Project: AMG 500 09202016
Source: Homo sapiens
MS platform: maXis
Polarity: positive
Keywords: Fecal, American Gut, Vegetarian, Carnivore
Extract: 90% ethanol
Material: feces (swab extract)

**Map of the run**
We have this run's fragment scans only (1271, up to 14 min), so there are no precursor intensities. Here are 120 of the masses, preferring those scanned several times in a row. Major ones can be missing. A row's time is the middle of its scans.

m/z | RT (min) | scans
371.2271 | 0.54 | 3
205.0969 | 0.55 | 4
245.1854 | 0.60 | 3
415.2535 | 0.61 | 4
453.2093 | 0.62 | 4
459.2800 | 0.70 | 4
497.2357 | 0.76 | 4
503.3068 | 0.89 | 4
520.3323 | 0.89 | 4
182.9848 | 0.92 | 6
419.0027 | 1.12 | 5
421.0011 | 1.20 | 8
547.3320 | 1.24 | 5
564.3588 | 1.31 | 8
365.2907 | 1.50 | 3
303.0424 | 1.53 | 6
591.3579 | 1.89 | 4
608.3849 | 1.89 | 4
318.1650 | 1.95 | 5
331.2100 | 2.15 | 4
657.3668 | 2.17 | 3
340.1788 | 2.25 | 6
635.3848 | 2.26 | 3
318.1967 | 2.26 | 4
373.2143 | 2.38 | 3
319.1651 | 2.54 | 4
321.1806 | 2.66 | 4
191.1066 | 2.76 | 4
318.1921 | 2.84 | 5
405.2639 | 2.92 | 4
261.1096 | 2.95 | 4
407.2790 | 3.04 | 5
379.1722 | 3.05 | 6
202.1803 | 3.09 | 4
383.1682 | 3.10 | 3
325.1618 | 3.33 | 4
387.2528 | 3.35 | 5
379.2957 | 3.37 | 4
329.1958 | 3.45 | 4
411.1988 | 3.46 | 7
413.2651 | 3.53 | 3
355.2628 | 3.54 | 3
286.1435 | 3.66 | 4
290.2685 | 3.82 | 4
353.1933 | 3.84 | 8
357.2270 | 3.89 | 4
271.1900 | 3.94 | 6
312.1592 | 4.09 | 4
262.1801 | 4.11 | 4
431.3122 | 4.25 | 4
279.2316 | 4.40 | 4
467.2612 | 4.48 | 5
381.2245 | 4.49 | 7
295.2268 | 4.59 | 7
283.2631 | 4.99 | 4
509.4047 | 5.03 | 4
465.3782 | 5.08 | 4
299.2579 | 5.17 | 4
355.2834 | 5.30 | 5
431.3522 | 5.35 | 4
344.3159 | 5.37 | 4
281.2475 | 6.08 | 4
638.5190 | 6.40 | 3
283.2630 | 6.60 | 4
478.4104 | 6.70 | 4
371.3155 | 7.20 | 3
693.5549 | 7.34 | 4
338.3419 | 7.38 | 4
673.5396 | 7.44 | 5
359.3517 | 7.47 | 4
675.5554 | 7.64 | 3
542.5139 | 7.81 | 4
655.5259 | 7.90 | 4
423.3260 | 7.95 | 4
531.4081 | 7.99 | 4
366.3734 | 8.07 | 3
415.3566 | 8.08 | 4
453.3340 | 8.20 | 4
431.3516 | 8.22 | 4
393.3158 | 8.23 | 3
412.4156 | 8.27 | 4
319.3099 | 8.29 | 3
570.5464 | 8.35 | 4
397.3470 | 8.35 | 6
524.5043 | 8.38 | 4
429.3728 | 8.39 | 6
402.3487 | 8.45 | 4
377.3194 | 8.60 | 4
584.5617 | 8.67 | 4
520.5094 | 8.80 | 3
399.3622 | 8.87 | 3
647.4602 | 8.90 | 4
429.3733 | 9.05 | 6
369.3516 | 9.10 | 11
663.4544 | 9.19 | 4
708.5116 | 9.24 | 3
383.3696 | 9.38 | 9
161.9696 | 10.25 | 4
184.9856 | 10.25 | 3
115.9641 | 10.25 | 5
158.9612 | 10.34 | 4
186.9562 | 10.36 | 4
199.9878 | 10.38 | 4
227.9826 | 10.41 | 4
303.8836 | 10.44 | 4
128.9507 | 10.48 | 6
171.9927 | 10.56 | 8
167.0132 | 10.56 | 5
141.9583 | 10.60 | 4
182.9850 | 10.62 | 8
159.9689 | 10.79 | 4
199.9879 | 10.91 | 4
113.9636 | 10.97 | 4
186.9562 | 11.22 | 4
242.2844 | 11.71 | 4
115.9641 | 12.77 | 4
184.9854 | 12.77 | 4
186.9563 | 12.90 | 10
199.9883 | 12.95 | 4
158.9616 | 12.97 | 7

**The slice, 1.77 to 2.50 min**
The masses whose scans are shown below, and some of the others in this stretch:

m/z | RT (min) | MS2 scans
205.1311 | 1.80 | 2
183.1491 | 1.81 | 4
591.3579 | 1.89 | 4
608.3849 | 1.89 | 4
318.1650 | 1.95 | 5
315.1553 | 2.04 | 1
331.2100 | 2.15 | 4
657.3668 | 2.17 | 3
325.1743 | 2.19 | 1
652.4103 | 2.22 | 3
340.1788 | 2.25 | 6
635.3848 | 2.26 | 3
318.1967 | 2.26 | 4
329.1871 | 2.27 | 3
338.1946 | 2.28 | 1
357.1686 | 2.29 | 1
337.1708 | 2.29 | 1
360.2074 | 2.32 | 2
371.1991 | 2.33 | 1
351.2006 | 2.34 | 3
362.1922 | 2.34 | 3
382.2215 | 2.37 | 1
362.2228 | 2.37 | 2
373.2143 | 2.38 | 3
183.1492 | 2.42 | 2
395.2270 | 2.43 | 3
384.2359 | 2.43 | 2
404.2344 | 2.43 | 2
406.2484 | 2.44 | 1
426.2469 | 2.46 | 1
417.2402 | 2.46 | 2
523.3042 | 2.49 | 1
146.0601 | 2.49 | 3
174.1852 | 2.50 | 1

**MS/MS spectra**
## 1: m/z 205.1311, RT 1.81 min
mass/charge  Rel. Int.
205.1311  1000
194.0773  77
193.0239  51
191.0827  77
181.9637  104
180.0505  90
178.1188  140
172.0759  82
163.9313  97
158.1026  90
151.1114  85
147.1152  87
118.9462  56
The ion is C10H18N2NaO+. This scan alone may not settle the call.

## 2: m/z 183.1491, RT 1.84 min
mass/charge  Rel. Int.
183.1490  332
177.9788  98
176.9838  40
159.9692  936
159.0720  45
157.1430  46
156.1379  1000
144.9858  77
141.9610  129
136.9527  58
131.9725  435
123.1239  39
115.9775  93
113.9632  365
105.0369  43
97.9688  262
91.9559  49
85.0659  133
C10H19N2O+; most likely C10H18N2O as [M+H]+. No structure assigned. Some main peaks are unassigned, so the spectrum may be mixed.

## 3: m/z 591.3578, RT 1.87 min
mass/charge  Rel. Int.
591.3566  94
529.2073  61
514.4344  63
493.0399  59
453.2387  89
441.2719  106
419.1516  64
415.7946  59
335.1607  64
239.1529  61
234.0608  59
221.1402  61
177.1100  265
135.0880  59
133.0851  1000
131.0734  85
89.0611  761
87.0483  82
Likely HO-PEG13-OH, OCCOCCOCCOCCOCCOCCOCCOCCOCCOCCOCCOCCOCCO (C26H54O14, [M+H]+).

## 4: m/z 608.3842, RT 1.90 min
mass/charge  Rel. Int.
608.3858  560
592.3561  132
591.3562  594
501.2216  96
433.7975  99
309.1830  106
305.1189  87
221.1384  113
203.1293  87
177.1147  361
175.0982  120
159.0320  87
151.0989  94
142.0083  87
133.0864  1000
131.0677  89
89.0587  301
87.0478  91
Comes out with scan 3, and together they fit one molecule, C26H54O14, as [M+H]+ there and [M+NH4]+ here. The ion is then C26H58NO14+.
Fragment ions: 608.3858: precursor; 592.3561: C25H54NO14+ (CH4 lost); 591.3562: C26H55O14+ (NH3 lost); 221.1384: C10H21O5+; 177.1147: C11H15NO+•; 175.0982: C11H13NO+•; 133.0864: C6H13O3+; 89.0587: C4H9O2+

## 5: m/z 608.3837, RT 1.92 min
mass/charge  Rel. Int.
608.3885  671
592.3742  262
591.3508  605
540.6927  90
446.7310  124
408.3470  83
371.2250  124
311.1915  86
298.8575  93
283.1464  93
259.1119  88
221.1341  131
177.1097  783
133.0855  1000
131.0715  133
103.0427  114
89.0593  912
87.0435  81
Appears at about the same time as scan 3, and the two masses fit one molecule, C26H54O14, as [M+H]+ there and [M+NH4]+ here. Likely HO-PEG13-OH, OCCOCCOCCOCCOCCOCCOCCOCCOCCOCCOCCOCCOCCO (C26H54O14, [M+NH4]+).

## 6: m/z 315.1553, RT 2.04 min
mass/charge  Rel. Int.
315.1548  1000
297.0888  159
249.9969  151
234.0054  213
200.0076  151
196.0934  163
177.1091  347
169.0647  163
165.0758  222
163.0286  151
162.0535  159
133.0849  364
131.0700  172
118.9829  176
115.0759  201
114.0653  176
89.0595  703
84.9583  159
By mass alone: 165.0758 C6H13O5+, 131.0700 C6H11O3+, 115.0759 C6H11O2+, 89.0595 C4H9O2+. Often a marker: 89.0595 (polyethylene glycol unit); isomers are possible.

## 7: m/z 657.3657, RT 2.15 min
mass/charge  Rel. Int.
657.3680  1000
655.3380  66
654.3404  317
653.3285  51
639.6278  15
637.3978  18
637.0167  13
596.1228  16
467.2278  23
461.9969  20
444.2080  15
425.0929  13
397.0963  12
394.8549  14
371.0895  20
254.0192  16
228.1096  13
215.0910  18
The ion is C28H58NaO15+. This ion alone may not settle the call.

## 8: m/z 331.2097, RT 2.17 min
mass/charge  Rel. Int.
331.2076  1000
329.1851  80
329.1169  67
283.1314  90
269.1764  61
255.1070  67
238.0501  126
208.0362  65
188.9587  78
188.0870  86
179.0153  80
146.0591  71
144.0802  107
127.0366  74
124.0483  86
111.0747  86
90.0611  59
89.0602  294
By mass alone: 89.0602 C4H9O2+. Often a marker: 89.0602 (polyethylene glycol unit); isomers are possible.

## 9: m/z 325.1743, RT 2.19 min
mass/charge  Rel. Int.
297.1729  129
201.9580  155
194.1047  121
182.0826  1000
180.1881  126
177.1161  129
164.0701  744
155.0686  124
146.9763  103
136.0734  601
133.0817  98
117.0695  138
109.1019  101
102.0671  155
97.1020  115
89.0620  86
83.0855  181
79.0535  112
Best ion formula, uncertain: C16H25N2O5+. This scan alone may not settle the call.
Fragment ions: 194.1047: C10H14N2O2+•; 164.0701: C9H10NO2+; 117.0695: C9H9+; 109.1019: C8H13+; 97.1020: C7H13+; 83.0855: C6H11+; 79.0535: C6H7+

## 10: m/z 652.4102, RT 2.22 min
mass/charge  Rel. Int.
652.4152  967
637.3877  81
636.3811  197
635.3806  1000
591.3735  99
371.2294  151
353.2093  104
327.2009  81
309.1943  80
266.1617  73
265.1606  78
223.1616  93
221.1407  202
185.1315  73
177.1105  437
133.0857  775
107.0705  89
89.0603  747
By mass alone: 133.0857 C6H13O3+, 107.0705 C4H11O3+, 89.0603 C4H9O2+. Often a marker: 133.0857 (polyethylene glycol unit), 89.0603 (polyethylene glycol unit); isomers are possible.

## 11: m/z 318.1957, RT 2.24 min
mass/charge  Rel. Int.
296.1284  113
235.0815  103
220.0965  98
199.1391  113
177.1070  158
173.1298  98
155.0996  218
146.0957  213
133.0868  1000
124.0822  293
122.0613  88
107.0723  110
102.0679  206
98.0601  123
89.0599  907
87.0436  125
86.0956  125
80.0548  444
By mass alone: 146.0957 C10H12N+, 98.0601 C5H8NO+, 89.0599 C4H9O2+, 87.0436 C4H7O2+. Often a marker: 89.0599 (polyethylene glycol unit); isomers are possible.

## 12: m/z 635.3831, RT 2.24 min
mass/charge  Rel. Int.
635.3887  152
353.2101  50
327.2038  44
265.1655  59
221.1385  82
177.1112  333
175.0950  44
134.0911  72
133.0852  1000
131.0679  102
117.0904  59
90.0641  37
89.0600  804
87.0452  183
Likely HO-PEG14-OH, OCCOCCOCCOCCOCCOCCOCCOCCOCCOCCOCCOCCOCCOCCO (C28H58O15, [M+H]+). Class: Organooxygen compounds. This scan alone may not settle the call.
Fragment ions: 635.3887: precursor; 265.1655: C12H25O6+ from *CCOCCOCCOCCOCCOCCO; 221.1385: C10H21O5+ from *CCOCCOCCOCCOCCO; 177.1112: C8H17O4+ from *CCOCCOCCOCCO; 133.0852: C6H13O3+ from *CCOCCOCCO; 117.0904: C6H13O2+; 89.0600: C4H9O2+ from *CCOCCO
Structure candidates for C28H58O15 [M+H]+, most likely first: HO-PEG14-OH, OCCOCCOCCOCCOCCOCCOCCOCCOCCOCCOCCOCCOCCOCCO (0.78); COC(COCCO)COCC(COCC(COCC(COCC(COCC(COCCO)OC)OC)OC)OC)OC (0.03); something else (0.19)

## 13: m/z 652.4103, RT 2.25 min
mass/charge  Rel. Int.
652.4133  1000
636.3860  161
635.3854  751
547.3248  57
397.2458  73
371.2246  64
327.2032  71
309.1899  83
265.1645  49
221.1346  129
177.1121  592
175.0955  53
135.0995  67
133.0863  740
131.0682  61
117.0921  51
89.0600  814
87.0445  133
Appears at about the same time as scan 12, and together they fit one molecule, C28H58O15, as [M+H]+ there and [M+NH4]+ here. Level 3: C28H58O15 | [M+NH4]+ | HO-PEG14-OH or isomer | OCCOCCOCCOCCOCCOCCOCCOCCOCCOCCOCCOCCOCCOCCO.
Fragment ions: 652.4133: precursor; 635.3854: C28H59O15+ (NH3 lost); 177.1121: C8H17O4+; 175.0955: C8H15O4+; 133.0863: C6H13O3+; 89.0600: C4H9O2+; 87.0445: C4H7O2+

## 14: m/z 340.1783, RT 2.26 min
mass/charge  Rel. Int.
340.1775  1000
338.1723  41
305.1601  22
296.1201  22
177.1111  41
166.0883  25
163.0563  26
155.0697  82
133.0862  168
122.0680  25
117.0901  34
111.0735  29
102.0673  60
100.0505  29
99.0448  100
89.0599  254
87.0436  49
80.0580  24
By mass alone: 133.0862 C6H13O3+, 89.0599 C4H9O2+, 87.0436 C4H7O2+. Often a marker: 133.0862 (polyethylene glycol unit), 89.0599 (polyethylene glycol unit); isomers are possible.

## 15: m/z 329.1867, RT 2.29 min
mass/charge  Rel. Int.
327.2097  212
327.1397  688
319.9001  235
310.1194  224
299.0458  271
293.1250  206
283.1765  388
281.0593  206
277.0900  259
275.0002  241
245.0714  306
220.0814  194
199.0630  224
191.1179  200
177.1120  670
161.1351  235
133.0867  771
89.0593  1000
Best ion formula, uncertain: C19H25N2O3+. This scan alone may not settle the call. Some main peaks are unassigned, so the spectrum may be mixed.

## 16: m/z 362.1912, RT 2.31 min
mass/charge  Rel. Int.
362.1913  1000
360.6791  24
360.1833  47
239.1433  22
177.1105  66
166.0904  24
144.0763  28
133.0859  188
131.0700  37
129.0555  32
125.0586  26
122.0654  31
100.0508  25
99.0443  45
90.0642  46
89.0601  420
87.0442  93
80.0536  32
By mass alone: 144.0763 C5H10N3O2+, 133.0859 C6H13O3+, 131.0700 C6H11O3+, 99.0443 C5H7O2+, 89.0601 C4H9O2+, 87.0442 C4H7O2+. Often a marker: 133.0859 (polyethylene glycol unit), 89.0601 (polyethylene glycol unit); isomers are possible.

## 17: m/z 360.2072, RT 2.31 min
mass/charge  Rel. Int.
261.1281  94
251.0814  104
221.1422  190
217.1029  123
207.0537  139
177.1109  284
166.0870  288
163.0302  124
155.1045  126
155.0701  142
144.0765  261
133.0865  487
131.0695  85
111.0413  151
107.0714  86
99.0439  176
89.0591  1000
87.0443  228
By mass alone: 155.0701 C8H11O3+, 144.0765 C5H10N3O2+, 133.0865 C6H13O3+, 99.0439 C5H7O2+, 89.0591 C4H9O2+, 87.0443 C4H7O2+. Often a marker: 133.0865 (polyethylene glycol unit), 89.0591 (polyethylene glycol unit); isomers are possible.

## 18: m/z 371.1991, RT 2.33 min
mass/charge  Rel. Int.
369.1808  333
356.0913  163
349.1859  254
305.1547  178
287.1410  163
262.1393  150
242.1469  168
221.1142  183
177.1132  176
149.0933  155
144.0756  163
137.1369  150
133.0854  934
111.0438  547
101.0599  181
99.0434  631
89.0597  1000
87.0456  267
By mass alone: 101.0599 C5H9O2+, 89.0597 C4H9O2+. Often a marker: 89.0597 (polyethylene glycol unit); isomers are possible.

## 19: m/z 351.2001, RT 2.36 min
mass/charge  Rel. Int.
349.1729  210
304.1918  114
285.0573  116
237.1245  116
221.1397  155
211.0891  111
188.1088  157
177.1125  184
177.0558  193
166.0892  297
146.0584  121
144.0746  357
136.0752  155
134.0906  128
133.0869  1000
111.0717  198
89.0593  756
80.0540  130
Best ion formula, uncertain: C16H31O8+. This scan alone may not settle the call.

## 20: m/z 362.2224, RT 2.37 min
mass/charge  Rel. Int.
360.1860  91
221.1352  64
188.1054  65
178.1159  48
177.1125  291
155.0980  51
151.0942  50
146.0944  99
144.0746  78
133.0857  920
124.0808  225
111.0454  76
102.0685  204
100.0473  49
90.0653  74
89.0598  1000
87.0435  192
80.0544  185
By mass alone: 133.0857 C6H13O3+, 89.0598 C4H9O2+, 87.0435 C4H7O2+. Often a marker: 133.0857 (polyethylene glycol unit), 89.0598 (polyethylene glycol unit); isomers are possible.

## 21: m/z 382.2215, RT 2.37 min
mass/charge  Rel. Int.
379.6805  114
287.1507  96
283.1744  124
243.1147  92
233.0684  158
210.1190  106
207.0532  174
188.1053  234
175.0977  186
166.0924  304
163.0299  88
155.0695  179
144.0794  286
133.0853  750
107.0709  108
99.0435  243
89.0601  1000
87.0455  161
By mass alone: 107.0709 C4H11O3+, 89.0601 C4H9O2+. Often a marker: 89.0601 (polyethylene glycol unit); isomers are possible.

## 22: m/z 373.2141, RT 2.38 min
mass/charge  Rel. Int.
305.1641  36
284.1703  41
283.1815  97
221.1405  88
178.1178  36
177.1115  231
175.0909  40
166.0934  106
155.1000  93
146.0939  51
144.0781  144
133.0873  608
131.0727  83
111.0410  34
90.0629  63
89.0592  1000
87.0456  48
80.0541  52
Reads as magnesium adduct ion (MgC11H33N4O8+).

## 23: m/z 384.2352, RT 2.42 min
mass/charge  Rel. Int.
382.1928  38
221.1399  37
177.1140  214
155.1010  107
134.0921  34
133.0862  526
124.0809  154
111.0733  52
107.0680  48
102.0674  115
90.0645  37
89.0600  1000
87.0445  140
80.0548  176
By mass alone: 133.0862 C6H13O3+, 89.0600 C4H9O2+, 87.0445 C4H7O2+. Often a marker: 133.0862 (polyethylene glycol unit), 89.0600 (polyethylene glycol unit); isomers are possible.

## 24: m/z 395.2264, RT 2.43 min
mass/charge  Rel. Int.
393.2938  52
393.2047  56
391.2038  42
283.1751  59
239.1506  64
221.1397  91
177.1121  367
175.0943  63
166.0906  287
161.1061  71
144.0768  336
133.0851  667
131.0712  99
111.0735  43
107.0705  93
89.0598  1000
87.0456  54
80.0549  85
Best ion formula, uncertain: C18H35O9+. This scan alone may not settle the call.
Fragment ions: 283.1751: C12H27O7+; 177.1121: C8H17O4+; 133.0851: C6H13O3+; 131.0712: C6H11O3+; 107.0705: C4H11O3+; 89.0598: C4H9O2+

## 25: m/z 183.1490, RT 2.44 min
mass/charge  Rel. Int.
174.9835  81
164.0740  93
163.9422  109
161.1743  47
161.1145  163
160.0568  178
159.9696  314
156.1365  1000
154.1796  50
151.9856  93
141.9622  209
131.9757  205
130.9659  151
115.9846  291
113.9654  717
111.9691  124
The ion is C10H19N2O+. This scan alone may not settle the call. Some main peaks are unassigned, so the spectrum may be mixed.

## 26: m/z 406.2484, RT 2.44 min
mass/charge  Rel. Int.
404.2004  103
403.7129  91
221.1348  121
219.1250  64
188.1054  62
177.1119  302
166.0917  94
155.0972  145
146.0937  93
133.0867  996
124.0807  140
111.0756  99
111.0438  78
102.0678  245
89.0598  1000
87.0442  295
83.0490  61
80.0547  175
By mass alone: 111.0438 C6H7O2+, 89.0598 C4H9O2+, 87.0442 C4H7O2+, 83.0490 C5H7O+. Often a marker: 89.0598 (polyethylene glycol unit); isomers are possible.

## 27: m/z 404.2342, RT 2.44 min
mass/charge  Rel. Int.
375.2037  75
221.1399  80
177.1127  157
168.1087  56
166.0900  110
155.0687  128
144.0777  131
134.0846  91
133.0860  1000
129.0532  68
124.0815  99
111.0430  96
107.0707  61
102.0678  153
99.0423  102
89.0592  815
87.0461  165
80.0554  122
By mass alone: 133.0860 C6H13O3+, 107.0707 C4H11O3+, 89.0592 C4H9O2+. Often a marker: 133.0860 (polyethylene glycol unit), 89.0592 (polyethylene glycol unit); isomers are possible.

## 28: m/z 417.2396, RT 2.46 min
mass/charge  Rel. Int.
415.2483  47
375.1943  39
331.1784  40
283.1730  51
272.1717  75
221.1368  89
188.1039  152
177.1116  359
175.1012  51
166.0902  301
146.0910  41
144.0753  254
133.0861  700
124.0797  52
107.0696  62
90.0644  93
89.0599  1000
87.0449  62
Reads as magnesium adduct ion (MgC13H37N4O9+).

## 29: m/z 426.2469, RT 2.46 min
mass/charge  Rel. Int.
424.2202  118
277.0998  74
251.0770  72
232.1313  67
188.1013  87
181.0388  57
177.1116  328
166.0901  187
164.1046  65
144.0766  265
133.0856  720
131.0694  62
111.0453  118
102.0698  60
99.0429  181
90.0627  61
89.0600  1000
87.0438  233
By mass alone: 144.0766 C5H10N3O2+, 89.0600 C4H9O2+, 87.0438 C4H7O2+. Often a marker: 89.0600 (polyethylene glycol unit); isomers are possible.

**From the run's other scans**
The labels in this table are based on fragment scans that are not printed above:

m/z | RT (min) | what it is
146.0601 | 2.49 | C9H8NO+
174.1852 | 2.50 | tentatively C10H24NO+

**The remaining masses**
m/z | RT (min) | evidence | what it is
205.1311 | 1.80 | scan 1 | probably C10H18N2NaO+
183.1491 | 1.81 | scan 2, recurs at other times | probably C10H18N2O [M+H]+ (the spectrum may be mixed) (perhaps background, or a peak's tail)
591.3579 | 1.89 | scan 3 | likely HO-PEG13-OH, C26H54O14 [M+H]+, usually a lab contaminant
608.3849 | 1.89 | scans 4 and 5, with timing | probably [M+NH4]+ of the molecule that gives 591.3579 (likely HO-PEG13-OH), usually a lab contaminant
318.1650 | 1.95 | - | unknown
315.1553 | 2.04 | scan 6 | unknown
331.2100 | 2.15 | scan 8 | unknown
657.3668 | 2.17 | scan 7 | probably C28H58NaO15+
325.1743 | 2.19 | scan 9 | tentatively C16H25N2O5+
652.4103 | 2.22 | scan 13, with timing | probably [M+NH4]+ of the molecule that gives 635.3848 (likely HO-PEG14-OH), usually a lab contaminant
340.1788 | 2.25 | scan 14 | unknown
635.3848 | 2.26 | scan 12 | likely HO-PEG14-OH, C28H58O15 [M+H]+, usually a lab contaminant
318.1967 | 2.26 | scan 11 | unknown
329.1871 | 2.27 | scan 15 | tentatively C19H25N2O3+ (the spectrum may be mixed)
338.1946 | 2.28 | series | probably a PEG-type polymer or detergent, one of a series 44.026 Da apart in neutral mass
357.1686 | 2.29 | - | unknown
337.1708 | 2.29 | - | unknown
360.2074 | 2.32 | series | probably a PEG-type polymer or detergent, one of a series 44.026 Da apart in neutral mass
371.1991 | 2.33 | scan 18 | unknown
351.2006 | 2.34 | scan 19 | tentatively C16H31O8+, in a PEG-type series, so probably a contaminant
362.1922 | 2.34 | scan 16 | unknown
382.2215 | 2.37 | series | probably a PEG-type polymer or detergent, one of a series 44.026 Da apart in neutral mass
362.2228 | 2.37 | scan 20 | unknown
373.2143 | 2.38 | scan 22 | probably a magnesium adduct ion, in a PEG-type series, so probably a contaminant
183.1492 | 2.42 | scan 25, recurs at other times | probably C10H19N2O+ (the spectrum may be mixed) (perhaps background, or a peak's tail)
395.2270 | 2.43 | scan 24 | tentatively C18H35O9+, in a PEG-type series, so probably a contaminant
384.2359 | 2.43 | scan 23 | unknown
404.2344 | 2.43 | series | probably a PEG-type polymer or detergent, one of a series 44.026 Da apart in neutral mass
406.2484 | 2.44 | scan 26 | unknown
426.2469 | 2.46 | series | probably a PEG-type polymer or detergent, one of a series 44.026 Da apart in neutral mass
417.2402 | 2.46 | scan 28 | probably a magnesium adduct ion, in a PEG-type series, so probably a contaminant
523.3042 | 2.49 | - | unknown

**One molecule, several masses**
- At 1.89 min, 2 masses probably come from one molecule, likely HO-PEG13-OH (C26H54O14), usually a lab contaminant: 591.3579 [M+H]+ and 608.3849 [M+NH4]+.
- At 2.26 min, 2 masses probably come from one molecule, likely HO-PEG14-OH (C28H58O15), usually a lab contaminant: 635.3848 [M+H]+ and 652.4103 [M+NH4]+.